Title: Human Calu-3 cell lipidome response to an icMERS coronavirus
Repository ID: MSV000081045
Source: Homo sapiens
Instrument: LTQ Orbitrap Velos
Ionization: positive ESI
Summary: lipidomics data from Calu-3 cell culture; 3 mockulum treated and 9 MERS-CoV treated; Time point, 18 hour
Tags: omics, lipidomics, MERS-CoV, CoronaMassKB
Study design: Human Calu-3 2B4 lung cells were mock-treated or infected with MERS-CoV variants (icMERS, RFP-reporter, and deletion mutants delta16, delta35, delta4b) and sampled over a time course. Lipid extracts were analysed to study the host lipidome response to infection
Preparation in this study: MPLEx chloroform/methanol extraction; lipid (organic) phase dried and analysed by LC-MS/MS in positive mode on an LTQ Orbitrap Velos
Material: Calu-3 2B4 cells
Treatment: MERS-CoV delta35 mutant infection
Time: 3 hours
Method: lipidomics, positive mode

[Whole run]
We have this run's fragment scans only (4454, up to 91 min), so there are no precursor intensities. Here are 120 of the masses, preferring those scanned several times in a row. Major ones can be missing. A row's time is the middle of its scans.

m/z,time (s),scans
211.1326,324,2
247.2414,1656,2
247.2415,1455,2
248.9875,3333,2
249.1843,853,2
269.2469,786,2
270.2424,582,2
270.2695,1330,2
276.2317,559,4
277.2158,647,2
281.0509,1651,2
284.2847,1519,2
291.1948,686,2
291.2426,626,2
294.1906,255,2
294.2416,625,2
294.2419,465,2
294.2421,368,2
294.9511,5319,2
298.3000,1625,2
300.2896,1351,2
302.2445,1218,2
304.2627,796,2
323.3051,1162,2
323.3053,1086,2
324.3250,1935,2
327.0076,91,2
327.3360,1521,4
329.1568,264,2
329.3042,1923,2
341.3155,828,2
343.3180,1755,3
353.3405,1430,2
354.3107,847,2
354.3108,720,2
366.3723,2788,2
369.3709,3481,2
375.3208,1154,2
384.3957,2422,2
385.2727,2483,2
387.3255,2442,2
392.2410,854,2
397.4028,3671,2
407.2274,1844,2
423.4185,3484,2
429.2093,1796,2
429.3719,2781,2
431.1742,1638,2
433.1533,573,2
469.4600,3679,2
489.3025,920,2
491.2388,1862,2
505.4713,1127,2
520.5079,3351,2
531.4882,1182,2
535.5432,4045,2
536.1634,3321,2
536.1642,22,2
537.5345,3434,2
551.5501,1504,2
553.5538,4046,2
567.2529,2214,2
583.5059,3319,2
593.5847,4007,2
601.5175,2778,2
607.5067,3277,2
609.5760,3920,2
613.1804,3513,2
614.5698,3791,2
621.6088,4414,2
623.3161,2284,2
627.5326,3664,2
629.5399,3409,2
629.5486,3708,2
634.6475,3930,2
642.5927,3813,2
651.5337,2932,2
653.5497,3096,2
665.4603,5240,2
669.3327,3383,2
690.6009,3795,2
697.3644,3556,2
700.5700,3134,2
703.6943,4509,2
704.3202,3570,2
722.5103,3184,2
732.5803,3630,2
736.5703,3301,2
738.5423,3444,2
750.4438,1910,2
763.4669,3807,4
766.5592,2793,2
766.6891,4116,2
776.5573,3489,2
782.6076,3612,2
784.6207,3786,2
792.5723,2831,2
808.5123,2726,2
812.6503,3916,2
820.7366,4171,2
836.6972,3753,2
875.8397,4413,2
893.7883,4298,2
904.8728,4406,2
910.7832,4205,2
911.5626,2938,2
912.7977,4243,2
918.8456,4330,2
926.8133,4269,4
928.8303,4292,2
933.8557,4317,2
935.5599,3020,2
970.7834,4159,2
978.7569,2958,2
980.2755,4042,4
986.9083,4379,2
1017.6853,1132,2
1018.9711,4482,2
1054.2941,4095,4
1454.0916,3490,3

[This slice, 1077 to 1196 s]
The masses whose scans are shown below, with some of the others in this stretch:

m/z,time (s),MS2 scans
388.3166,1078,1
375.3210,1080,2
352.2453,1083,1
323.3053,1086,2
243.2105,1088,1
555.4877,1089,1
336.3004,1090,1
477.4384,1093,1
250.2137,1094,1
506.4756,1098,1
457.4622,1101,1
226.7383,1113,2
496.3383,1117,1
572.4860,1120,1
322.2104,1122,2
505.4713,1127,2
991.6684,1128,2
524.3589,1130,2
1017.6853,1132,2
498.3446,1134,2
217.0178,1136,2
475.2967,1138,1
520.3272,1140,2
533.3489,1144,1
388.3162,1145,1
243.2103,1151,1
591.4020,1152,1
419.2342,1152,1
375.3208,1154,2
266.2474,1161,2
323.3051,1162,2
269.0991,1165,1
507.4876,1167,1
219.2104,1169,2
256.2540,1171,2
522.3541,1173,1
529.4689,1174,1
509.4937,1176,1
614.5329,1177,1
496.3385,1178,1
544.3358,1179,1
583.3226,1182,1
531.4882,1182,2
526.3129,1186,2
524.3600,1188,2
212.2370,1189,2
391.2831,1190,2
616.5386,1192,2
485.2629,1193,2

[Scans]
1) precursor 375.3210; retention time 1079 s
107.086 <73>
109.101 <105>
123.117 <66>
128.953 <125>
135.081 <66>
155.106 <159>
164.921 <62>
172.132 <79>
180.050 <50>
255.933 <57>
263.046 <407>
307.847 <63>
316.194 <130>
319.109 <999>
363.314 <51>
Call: Small ions: 155.106 C9H15O2+, 135.081 C9H11O+, 123.117 C9H15+, 109.101 C8H13+, 107.086 C8H11+.

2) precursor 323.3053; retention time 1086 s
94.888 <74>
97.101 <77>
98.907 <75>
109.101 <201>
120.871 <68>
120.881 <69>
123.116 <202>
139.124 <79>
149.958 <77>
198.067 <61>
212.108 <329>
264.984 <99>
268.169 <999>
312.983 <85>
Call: Tentative composition C20H39N2O+. This scan alone may not settle the call.

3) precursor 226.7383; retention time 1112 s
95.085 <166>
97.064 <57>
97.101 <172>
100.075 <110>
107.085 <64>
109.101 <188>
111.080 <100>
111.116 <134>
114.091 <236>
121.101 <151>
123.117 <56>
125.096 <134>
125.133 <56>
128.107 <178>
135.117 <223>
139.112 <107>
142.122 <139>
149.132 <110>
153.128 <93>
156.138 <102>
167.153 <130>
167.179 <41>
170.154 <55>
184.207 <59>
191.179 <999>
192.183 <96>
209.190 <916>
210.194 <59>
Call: Not annotated.

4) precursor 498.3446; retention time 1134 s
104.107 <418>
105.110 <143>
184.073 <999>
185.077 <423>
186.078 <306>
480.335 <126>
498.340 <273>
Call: Tentative composition C24H51NO7P+. What was isolated is the M+2 isotope of that ion.

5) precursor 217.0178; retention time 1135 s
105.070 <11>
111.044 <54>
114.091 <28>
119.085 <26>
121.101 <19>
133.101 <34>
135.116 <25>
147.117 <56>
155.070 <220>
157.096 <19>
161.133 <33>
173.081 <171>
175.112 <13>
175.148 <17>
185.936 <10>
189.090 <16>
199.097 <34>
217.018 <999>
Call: Small ions: 111.044 C6H7O2+.

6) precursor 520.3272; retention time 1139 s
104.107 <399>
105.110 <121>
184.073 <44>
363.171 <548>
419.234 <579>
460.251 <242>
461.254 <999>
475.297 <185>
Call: Tentative composition C24H50NNaO7P+. What was isolated is the M+2 isotope of that ion.

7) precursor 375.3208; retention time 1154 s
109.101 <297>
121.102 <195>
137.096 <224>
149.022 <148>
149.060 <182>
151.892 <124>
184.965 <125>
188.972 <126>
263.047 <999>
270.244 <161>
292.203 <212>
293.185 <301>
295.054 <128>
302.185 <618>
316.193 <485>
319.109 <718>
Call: Small ions: 137.096 C9H13O+, 109.101 C8H13+.

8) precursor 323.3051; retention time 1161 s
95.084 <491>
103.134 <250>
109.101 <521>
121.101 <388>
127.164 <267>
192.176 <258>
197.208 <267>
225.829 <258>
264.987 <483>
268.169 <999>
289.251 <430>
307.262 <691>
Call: Composition C20H39N2O+; not identified further. This scan alone may not settle the call. Much of the strong signal is not assigned to this ion.

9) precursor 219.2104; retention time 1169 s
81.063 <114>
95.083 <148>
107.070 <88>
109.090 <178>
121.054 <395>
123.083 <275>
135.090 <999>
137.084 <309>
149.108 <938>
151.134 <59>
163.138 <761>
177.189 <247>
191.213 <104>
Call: Composition C16H27+; not identified further. This scan alone may not settle the call. Much of the strong signal is not assigned to this ion.

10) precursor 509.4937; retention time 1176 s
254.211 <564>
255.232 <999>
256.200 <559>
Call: Tentative composition C32H63N2O2+. What was isolated is the M+2 isotope of that ion.

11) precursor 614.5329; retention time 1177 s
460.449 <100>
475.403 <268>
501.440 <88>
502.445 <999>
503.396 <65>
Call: Tentative composition C36H72NO6+. This scan alone may not settle the call.
Assigned peaks: m/z 502.445 C29H60NO5+

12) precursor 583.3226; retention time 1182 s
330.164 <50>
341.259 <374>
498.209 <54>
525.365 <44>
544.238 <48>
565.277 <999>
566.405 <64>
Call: Tentative composition C32H48NaO8+. This scan alone may not settle the call. Much of the strong signal is not assigned to this ion.

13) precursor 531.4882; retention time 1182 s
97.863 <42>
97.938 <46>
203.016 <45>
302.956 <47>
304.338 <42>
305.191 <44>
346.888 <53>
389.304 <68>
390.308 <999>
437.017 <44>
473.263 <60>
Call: Tentative composition C34H63N2O2+. This scan alone may not settle the call. Much of the strong signal is not assigned to this ion.

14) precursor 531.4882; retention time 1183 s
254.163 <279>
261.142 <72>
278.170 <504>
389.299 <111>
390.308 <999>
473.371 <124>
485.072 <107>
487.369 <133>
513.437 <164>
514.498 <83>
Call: Tentative composition C34H63N2O2+. This scan alone may not settle the call. Much of the strong signal is not assigned to this ion.

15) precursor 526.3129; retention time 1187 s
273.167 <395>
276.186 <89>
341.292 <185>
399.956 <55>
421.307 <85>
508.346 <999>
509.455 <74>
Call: Tentative composition C24H49NO9P+. This scan alone may not settle the call. Much of the strong signal is not assigned to this ion.

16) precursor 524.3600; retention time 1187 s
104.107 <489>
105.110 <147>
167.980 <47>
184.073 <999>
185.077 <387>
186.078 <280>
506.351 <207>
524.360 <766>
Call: Tentative composition C26H53NO7P+. Class: Glycerophospholipids. What was isolated is the M+2 isotope of that ion.

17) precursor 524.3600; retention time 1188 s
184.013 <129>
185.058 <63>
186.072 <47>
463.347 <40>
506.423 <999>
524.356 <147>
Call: Tentative composition C26H53NO7P+. What was isolated is the M+2 isotope of that ion.

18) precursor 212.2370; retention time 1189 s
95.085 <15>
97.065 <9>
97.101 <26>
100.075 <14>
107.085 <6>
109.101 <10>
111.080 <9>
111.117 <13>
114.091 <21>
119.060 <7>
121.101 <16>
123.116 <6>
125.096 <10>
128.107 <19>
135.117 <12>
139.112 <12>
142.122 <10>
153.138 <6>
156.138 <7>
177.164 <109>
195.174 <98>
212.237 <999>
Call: Small ions: 111.117 C8H15+, 97.101 C7H13+.

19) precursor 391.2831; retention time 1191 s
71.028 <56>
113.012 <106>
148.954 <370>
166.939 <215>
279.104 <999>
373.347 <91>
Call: Composition C24H39O4+; not identified further. This scan alone may not settle the call. Much of the strong signal is not assigned to this ion.

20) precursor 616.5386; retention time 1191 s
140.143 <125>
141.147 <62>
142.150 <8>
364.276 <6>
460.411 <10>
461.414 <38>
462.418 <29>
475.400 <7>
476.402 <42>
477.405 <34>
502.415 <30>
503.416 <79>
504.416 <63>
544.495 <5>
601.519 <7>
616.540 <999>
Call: Likely inorganic or metal-containing ion. This scan alone may not settle the call.

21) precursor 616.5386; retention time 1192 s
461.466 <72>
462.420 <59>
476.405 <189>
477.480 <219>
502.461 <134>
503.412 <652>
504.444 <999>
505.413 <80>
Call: Likely inorganic or metal-containing ion. This scan alone may not settle the call.

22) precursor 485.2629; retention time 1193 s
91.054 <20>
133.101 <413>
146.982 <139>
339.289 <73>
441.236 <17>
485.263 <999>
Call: Tentative composition C23H43NaO7P+. This ion alone may not settle the call.
Assigned peaks: m/z 91.054 C7H7+; m/z 133.101 C10H13+; m/z 146.982 C2H5NaO4P+; m/z 339.289 C21H39O3+; m/z 441.236 C21H39NaO6P+ (C2H4O lost); m/z 485.263 C23H43NaO7P+ (precursor)

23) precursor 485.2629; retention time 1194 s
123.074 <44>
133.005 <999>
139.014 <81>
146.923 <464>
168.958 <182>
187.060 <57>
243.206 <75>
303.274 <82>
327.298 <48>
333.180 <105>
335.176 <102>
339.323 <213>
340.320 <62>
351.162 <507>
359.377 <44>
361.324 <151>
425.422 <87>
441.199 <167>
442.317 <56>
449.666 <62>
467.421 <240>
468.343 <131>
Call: Tentative composition C23H43NaO7P+. This ion alone may not settle the call.

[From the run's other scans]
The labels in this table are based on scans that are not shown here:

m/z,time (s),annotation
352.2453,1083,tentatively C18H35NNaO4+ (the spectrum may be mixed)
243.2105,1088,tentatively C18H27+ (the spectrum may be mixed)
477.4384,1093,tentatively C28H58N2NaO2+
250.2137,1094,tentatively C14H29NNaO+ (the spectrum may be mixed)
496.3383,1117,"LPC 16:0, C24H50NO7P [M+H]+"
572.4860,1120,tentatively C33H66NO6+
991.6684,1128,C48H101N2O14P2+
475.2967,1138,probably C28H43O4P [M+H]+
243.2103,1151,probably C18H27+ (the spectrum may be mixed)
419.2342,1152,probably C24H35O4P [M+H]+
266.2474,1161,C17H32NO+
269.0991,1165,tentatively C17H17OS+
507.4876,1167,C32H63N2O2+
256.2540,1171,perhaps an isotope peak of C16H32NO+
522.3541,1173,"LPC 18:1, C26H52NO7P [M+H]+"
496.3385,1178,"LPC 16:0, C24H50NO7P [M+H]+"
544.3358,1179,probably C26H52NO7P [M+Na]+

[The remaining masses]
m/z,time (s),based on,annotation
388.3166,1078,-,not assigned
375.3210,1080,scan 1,not assigned
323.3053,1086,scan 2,tentatively C20H39N2O+
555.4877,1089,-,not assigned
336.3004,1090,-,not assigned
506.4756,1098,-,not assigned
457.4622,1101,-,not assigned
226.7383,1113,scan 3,not assigned
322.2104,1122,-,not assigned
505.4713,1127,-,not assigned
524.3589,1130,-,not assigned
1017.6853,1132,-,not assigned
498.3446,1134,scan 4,perhaps an isotope peak of C24H51NO7P+
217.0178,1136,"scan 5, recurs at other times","not assigned (perhaps background, or a peak's tail)"
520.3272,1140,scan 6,perhaps an isotope peak of C24H50NNaO7P+
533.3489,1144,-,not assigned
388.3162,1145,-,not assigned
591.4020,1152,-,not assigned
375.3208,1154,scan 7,not assigned
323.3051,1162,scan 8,probably C20H39N2O+ (the spectrum may be mixed)
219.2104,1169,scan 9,probably C16H27+ (the spectrum may be mixed)
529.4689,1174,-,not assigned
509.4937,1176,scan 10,perhaps an isotope peak of C32H63N2O2+
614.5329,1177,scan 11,tentatively C36H72NO6+
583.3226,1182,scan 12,tentatively C32H48NaO8+ (the spectrum may be mixed)
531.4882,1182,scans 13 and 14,tentatively C34H63N2O2+ (the spectrum may be mixed)
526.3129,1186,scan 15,tentatively C24H49NO9P+ (the spectrum may be mixed)
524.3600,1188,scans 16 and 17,perhaps an isotope peak of C26H53NO7P+
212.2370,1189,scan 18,not assigned
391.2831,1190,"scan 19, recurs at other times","probably C24H39O4+ (the spectrum may be mixed) (perhaps background, or a peak's tail)"
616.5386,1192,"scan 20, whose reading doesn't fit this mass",not assigned
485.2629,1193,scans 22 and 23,tentatively C23H43NaO7P+